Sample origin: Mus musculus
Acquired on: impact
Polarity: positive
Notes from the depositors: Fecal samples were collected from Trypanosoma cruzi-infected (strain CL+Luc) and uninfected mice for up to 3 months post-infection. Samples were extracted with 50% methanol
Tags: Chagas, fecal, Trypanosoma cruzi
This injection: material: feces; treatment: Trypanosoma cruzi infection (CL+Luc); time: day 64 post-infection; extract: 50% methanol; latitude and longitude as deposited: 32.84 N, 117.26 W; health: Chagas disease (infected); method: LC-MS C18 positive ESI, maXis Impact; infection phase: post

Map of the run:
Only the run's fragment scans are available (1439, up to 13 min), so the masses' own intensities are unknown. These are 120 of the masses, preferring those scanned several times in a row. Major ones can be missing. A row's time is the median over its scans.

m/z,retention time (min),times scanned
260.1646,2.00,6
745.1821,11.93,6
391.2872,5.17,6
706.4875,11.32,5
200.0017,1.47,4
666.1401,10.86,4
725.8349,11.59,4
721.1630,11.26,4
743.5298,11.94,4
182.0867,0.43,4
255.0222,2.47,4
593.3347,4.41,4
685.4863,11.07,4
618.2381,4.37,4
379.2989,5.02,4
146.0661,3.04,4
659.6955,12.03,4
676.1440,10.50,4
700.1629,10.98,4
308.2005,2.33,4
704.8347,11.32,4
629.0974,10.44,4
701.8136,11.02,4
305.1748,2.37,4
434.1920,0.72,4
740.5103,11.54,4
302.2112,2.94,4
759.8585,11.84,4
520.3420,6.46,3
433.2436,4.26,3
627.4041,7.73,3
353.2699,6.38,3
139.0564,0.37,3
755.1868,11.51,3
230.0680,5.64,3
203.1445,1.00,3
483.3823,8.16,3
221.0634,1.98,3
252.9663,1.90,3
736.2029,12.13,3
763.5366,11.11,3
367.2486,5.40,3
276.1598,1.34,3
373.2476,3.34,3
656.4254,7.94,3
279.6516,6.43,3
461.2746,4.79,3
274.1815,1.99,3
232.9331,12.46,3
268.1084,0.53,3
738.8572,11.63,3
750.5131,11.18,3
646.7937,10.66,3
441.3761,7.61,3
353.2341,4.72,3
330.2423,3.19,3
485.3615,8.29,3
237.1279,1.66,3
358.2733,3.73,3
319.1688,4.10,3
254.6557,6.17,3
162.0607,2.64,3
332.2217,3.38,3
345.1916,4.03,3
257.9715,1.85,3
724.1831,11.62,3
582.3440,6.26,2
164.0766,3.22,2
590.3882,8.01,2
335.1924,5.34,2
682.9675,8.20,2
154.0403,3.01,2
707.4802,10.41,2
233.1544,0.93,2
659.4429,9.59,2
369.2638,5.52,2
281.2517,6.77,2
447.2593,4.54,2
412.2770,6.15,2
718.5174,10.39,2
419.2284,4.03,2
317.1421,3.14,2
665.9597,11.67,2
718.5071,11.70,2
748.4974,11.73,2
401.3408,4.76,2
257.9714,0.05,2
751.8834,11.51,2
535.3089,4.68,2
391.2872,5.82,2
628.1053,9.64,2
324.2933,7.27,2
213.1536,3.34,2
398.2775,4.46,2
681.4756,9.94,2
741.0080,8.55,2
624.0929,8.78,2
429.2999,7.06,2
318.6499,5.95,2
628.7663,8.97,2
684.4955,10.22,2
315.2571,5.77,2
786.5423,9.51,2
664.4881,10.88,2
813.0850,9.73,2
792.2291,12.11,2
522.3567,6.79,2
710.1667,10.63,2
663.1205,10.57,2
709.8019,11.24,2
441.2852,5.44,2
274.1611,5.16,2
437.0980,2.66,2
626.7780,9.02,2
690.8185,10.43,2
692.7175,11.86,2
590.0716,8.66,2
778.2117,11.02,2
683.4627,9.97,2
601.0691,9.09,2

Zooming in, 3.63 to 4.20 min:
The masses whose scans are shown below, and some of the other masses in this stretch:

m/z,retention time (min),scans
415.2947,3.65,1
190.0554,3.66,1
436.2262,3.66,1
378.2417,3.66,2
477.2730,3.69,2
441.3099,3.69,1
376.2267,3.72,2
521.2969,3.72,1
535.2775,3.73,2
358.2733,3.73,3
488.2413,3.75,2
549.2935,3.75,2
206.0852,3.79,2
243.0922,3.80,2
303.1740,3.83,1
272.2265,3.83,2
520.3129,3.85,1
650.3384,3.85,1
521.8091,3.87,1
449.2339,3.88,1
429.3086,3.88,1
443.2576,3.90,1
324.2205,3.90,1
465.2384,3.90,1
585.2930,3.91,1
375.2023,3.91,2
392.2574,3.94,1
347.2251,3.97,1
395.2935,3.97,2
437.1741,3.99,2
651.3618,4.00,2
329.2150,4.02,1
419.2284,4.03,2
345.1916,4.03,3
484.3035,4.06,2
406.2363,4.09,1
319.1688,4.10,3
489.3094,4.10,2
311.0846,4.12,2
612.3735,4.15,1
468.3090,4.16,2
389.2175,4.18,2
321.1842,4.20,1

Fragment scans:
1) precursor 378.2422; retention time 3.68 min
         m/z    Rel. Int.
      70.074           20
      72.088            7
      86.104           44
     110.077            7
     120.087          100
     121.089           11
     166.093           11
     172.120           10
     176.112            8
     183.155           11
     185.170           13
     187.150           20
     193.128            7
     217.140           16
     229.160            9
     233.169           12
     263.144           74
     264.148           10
Best ion formula, uncertain: C20H32N3O4+. Some main peaks are unassigned, so the spectrum may be mixed.

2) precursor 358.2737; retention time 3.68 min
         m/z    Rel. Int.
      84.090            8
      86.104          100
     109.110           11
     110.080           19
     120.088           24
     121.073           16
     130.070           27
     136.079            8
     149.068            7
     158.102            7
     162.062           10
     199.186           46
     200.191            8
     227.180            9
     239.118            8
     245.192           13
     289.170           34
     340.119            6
Best ion formula, uncertain: C18H36N3O4+. A better scan would help confirm this. Some main peaks are unassigned, so the spectrum may be mixed.

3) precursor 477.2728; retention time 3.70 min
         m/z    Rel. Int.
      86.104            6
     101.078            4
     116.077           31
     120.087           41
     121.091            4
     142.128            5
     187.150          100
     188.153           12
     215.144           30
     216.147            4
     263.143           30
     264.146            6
Likely formula C24H36N4O6 ([M+H]+, ion C24H37N4O6+). Estimated probability 0.99.
Structure candidates for C24H36N4O6 [M+H]+, most likely first:
  0.13 CCC(C)C(NC(=O)C(N)C(C)O)C(=O)NC(Cc1ccccc1)C(=O)N1CCCC1C(=O)O (in silico)
  0.08 CC(C)CC(NC(=O)C(N)C(C)O)C(=O)NC(Cc1ccccc1)C(=O)N1CCCC1C(=O)O (in silico)
  0.79 something else
Peak assignments:
  187.150: C14H19+
  215.144: C15H19O+

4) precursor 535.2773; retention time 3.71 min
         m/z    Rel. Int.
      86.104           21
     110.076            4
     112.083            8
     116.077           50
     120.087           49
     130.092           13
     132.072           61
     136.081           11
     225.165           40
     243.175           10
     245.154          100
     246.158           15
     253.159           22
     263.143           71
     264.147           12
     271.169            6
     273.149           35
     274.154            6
Likely formula C26H38N4O8 ([M+H]+, ion C26H39N4O8+). Estimated probability 0.93. Likely class: Polypeptides.
Peak assignments:
  225.165: C17H21+
  243.175: C17H23O+
  245.154: C16H21O2+

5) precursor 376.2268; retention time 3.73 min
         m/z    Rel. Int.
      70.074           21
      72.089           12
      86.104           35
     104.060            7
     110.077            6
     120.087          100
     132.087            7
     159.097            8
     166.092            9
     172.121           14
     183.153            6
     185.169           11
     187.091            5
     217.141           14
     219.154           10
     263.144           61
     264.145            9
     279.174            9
Best ion formula, uncertain: C20H30N3O4+. A better scan would help confirm this. Some main peaks are unassigned, so the spectrum may be mixed.

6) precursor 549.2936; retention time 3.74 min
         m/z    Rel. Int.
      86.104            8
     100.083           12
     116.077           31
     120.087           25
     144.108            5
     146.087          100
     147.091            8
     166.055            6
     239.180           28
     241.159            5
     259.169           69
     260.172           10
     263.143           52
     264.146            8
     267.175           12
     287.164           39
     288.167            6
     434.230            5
Best ion formula, uncertain: C27H41N4O8+. Estimated probability 0.63.
Peak assignments:
  239.180: C18H23+
  267.175: C19H23O+
  434.230: C22H32N3O6+

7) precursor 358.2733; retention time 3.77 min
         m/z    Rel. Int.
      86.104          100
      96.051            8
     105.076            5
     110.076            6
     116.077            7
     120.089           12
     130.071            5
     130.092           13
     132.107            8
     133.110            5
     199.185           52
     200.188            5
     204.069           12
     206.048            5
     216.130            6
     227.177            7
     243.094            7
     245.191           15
Best ion formula, uncertain: C18H36N3O4+. Some main peaks are unassigned, so the spectrum may be mixed.

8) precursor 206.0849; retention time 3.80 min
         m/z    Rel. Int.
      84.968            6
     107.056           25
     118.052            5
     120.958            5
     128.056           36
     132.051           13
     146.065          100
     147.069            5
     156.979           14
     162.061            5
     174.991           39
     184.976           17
Best ion formula, uncertain: C11H12NO3+. Some main peaks are unassigned, so the spectrum may be mixed.

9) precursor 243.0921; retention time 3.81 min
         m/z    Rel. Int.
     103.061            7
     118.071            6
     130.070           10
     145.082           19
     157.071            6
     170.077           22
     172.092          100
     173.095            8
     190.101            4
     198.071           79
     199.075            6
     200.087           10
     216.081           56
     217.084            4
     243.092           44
Best ion formula, uncertain: C17H11N2+. May be an in-source fragment. Some main peaks are unassigned, so the spectrum may be mixed.

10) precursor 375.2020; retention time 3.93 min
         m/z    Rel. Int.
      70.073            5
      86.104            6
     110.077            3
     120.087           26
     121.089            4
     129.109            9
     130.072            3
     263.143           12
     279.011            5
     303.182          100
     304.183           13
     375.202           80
Likely formula C16H32O8 ([M+Na]+, ion C16H32NaO8+). Estimated probability 0.92.
Structure candidates for C16H32O8 [M+Na]+, most likely first:
  0.10 CCCOCCOCCOCCOCCOCCOCCC(=O)O
  0.08 CC(C)OCCOCCOCCOCCOCCOCCC(=O)O
  0.82 something else

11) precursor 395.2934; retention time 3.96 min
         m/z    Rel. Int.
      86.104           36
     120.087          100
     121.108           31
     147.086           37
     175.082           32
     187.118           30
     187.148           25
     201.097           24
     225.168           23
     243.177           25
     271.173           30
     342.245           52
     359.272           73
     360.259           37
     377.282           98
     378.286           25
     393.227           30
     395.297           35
Likely formula C22H38N2O4 ([M+H]+, ion C22H39N2O4+). Some main peaks are unassigned, so the spectrum may be mixed.

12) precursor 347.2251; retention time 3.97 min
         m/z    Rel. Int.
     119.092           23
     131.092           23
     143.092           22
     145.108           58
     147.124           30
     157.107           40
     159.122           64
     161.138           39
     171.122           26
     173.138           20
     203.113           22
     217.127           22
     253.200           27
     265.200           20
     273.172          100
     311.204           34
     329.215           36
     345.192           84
Ion formula C21H31O4+; adduct and structure open. Some main peaks are unassigned, so the spectrum may be mixed.

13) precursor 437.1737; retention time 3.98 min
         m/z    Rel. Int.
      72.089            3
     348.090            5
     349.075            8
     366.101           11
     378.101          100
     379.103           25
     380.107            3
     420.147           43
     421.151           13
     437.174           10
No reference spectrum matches. Formula candidates: C24H25N2O6+, score 0.57. Assuming C24H25N2O6+: peaks explained: 420.147 C24H22NO6+, 378.101 C21H16NO6+, 366.101 C20H16NO6+, 349.075 C20H13O6+, 348.090 C20H14NO5+. Losses from the precursor: NH3 to 420.147, C3H9N to 378.101.

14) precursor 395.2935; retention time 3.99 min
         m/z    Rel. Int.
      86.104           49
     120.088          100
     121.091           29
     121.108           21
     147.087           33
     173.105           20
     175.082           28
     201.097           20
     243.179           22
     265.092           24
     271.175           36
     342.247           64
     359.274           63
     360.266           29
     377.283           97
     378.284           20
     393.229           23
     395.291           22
Likely formula C22H38N2O4 ([M+H]+, ion C22H39N2O4+). Some main peaks are unassigned, so the spectrum may be mixed.

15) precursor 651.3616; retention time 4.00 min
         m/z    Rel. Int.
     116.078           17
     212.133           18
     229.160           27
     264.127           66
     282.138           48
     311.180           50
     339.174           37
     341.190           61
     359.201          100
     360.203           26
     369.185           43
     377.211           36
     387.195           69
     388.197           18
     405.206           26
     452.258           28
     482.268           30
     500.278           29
Likely formula C32H50N4O10 ([M+H]+, ion C32H51N4O10+). Estimated probability 0.94. Likely class: Carboxylic acids and derivatives.
Structure candidates for C32H50N4O10 [M+H]+, most likely first:
  0.18 CC(C)CC(NC(=O)C(Cc1ccccc1)NCC(=O)C(O)C(O)C(O)CO)C(=O)NC(CC(C)C)C(=O)N1CCCC1C(=O)O (in silico)
  0.82 something else
Peak assignments:
  229.160: C16H21O+
  359.201: C20H27N2O4+
  369.185: C21H25N2O4+
  377.211: C20H29N2O5+
  387.195: C21H27N2O5+
  405.206: C21H29N2O6+
  500.278: C27H38N3O6+

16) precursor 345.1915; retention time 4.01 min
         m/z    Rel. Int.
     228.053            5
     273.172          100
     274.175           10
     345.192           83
Best ion formula, uncertain: C21H29O2S+. A better scan would help confirm this. Some main peaks are unassigned, so the spectrum may be mixed.

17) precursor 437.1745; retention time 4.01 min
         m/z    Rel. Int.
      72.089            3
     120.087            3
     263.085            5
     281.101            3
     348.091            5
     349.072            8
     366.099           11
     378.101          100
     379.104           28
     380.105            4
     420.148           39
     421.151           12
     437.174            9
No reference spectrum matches. Formula candidates: C24H25N2O6+, score 0.44. Losses from the precursor: NH3 to 420.148, C3H9N to 378.101.

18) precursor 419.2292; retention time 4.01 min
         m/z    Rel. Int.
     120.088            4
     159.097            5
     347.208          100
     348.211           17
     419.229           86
Likely formula C18H36O9 ([M+Na]+, ion C18H36NaO9+). Estimated probability 0.88. Likely class: Carboxylic acids and derivatives.
Structure candidates for C18H36O9 [M+Na]+, most likely first:
  0.06 CCCOCCOCCOCCOCCOCCOCCOCCC(=O)O
  0.04 O=C(O)CCOCCCOCCCOCCCOCCCOCC(O)CO (in silico)
  0.04 CC(C)OCCOCCOCCOCCOCCOCCOCCC(=O)O
  0.03 COCCOCCOCCOCCOCCCOCCCOCCC(=O)O (in silico)
  0.83 something else

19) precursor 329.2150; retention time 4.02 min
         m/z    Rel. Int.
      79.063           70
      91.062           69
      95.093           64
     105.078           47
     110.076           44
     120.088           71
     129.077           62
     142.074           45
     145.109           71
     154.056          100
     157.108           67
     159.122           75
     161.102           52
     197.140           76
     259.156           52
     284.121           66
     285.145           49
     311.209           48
Ion formula C21H29O3+; adduct and structure open. A better scan would help confirm this. Some main peaks are unassigned, so the spectrum may be mixed.

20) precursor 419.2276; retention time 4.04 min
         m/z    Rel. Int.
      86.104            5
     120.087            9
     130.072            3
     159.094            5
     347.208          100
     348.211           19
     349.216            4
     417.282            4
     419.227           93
Best ion formula, uncertain: C21H31N4O5+. May be an in-source fragment. Estimated probability 0.66.
Peak assignments:
  159.094: C10H11N2+
  347.208: C18H27N4O3+ (C3H4O2 lost)
  419.227: C21H31N4O5+ precursor

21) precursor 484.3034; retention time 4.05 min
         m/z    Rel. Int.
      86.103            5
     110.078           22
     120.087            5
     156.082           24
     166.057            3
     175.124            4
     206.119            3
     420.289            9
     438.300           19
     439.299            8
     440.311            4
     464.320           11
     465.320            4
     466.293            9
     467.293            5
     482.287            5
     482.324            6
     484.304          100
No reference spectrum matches. No confident formula. Losses from the precursor: H2O to 466.293, CO2 to 440.311, CH2O2 to 438.300, CH2O2 + H2O to 420.289. Fragments with one fitting formula: 156.082 C11H10N+.

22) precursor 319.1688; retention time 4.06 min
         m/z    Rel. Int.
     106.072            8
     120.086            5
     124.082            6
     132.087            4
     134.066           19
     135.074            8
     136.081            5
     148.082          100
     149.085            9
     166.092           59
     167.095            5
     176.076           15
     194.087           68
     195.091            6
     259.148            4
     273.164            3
Ion formula C17H23N2O4+; adduct and structure open. A better scan would help confirm this. Some main peaks are unassigned, so the spectrum may be mixed.

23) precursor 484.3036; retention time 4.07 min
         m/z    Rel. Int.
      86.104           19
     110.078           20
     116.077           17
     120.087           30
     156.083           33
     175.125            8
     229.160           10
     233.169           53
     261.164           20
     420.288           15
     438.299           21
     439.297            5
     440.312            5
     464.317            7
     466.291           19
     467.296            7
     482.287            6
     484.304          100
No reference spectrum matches. No confident formula. Losses from the precursor: H2O to 466.291, CH2O2 to 438.299, CH2O2 + H2O to 420.288. Fragments with one fitting formula: 156.083 C11H10N+.

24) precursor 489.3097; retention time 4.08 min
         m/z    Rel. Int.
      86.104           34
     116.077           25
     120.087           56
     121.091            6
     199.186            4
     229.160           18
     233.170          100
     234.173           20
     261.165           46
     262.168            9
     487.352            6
Likely formula C26H40N4O5 ([M+H]+, ion C26H41N4O5+). Some main peaks are unassigned, so the spectrum may be mixed.

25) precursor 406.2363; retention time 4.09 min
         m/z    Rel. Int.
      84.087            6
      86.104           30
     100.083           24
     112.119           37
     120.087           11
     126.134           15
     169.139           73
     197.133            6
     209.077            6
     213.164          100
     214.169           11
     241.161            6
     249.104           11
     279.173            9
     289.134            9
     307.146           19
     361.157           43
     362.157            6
Best ion formula, uncertain: C21H32N3O5+. A better scan would help confirm this. Some main peaks are unassigned, so the spectrum may be mixed.

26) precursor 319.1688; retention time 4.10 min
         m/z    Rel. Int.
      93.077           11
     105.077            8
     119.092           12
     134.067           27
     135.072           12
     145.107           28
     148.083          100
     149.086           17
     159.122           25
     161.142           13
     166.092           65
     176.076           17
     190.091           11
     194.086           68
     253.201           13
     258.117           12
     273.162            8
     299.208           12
Best ion formula, uncertain: C17H23N2O4+. A better scan would help confirm this. Some main peaks are unassigned, so the spectrum may be mixed.

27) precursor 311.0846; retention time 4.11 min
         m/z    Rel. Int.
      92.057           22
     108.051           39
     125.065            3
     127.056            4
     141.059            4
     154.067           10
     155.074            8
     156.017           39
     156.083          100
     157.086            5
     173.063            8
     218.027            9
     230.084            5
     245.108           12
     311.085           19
Likely Sulfadimethoxine, COc1cc(NS(=O)(=O)c2ccc(N)cc2)nc(OC)n1 (C12H14N4O4S, [M+H]+). Estimated probability 0.80.
Structure candidates for C12H14N4O4S [M+H]+, most likely first:
  0.80 Sulfadimethoxine, COc1cc(NS(=O)(=O)c2ccc(N)cc2)nc(OC)n1
  0.08 Sulfadoxine, COc1ncnc(NS(=O)(=O)c2ccc(N)cc2)c1OC
  0.07 sulphamoprine, COc1cc(OC)nc(NS(=O)(=O)c2ccc(N)cc2)n1
  0.05 something else
Peak assignments:
  127.056: C10H7+
  156.083: C11H10N+
  173.063: C8H13O2S+
  218.027: C11H8NO2S+ (CH7N3O2 lost)
  311.085: C12H15N4O4S+ precursor

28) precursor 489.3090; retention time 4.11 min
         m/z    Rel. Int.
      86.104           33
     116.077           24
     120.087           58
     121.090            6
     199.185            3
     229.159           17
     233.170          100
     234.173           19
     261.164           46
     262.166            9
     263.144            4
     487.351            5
Likely formula C26H40N4O5 ([M+H]+, ion C26H41N4O5+). Some main peaks are unassigned, so the spectrum may be mixed.

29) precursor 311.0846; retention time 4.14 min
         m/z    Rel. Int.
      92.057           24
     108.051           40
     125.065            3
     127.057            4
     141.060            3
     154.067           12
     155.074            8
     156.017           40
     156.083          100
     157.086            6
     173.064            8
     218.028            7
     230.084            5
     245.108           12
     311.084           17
Likely Sulfadimethoxine, COc1cc(NS(=O)(=O)c2ccc(N)cc2)nc(OC)n1 (C12H14N4O4S, [M+H]+). Estimated probability 0.80.
Structure candidates for C12H14N4O4S [M+H]+, most likely first:
  0.80 Sulfadimethoxine, COc1cc(NS(=O)(=O)c2ccc(N)cc2)nc(OC)n1
  0.08 Sulfadoxine, COc1ncnc(NS(=O)(=O)c2ccc(N)cc2)c1OC
  0.07 sulphamoprine, COc1cc(OC)nc(NS(=O)(=O)c2ccc(N)cc2)n1
  0.05 something else
Peak assignments:
  154.067: C11H8N+
  156.083: C11H10N+
  173.064: C8H13O2S+
  218.028: C11H8NO2S+ (CH7N3O2 lost)
  311.084: C12H15N4O4S+ precursor

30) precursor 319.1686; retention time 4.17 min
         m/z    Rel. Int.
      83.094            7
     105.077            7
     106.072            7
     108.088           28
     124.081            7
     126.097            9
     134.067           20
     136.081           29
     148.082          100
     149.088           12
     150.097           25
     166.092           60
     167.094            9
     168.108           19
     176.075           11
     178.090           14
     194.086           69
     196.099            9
Best ion formula, uncertain: C17H23N2O4+. A better scan would help confirm this. Some main peaks are unassigned, so the spectrum may be mixed.

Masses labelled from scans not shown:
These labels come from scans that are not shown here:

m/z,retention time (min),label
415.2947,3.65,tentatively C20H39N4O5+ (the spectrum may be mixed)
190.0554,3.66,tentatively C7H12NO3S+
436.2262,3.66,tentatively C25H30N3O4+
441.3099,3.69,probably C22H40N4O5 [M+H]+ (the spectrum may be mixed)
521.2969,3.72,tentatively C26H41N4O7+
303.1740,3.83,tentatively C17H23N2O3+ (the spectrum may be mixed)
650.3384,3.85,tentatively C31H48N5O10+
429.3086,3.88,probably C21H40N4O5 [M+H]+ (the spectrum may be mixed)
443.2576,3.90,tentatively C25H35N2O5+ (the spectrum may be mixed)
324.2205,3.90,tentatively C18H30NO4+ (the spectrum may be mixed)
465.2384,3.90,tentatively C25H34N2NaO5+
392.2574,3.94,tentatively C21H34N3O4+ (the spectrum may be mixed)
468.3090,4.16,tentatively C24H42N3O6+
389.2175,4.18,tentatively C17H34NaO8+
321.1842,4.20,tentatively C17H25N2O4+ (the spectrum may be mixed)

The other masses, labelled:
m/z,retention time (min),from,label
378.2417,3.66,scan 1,tentatively C20H32N3O4+ (the spectrum may be mixed)
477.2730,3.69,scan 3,probably C24H36N4O6 [M+H]+
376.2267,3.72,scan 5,tentatively C20H30N3O4+ (the spectrum may be mixed)
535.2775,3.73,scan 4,probably C26H38N4O8 [M+H]+
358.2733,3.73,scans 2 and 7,tentatively C18H36N3O4+ (the spectrum may be mixed)
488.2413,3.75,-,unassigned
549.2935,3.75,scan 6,tentatively C27H41N4O8+
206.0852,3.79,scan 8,tentatively C11H12NO3+ (the spectrum may be mixed)
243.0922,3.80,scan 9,tentatively C17H11N2+ (the spectrum may be mixed)
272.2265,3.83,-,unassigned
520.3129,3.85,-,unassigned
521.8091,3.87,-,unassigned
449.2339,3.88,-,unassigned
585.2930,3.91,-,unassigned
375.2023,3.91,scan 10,probably C16H32O8 [M+Na]+
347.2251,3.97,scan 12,probably C21H31O4+ (the spectrum may be mixed)
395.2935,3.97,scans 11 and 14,probably C22H38N2O4 [M+H]+ (the spectrum may be mixed)
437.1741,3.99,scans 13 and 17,unassigned
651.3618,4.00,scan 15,probably C32H50N4O10 [M+H]+
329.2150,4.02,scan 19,probably C21H29O3+ (the spectrum may be mixed)
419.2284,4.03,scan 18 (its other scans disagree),probably C18H36O9 [M+Na]+
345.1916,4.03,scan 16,tentatively C21H29O2S+ (the spectrum may be mixed)
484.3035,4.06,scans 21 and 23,unassigned
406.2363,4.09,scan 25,tentatively C21H32N3O5+ (the spectrum may be mixed)
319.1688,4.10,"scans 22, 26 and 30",probably C17H23N2O4+ (the spectrum may be mixed)
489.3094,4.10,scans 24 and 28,probably C26H40N4O5 [M+H]+ (the spectrum may be mixed)
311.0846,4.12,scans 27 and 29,"likely Sulfadimethoxine, C12H14N4O4S [M+H]+, often an added standard"
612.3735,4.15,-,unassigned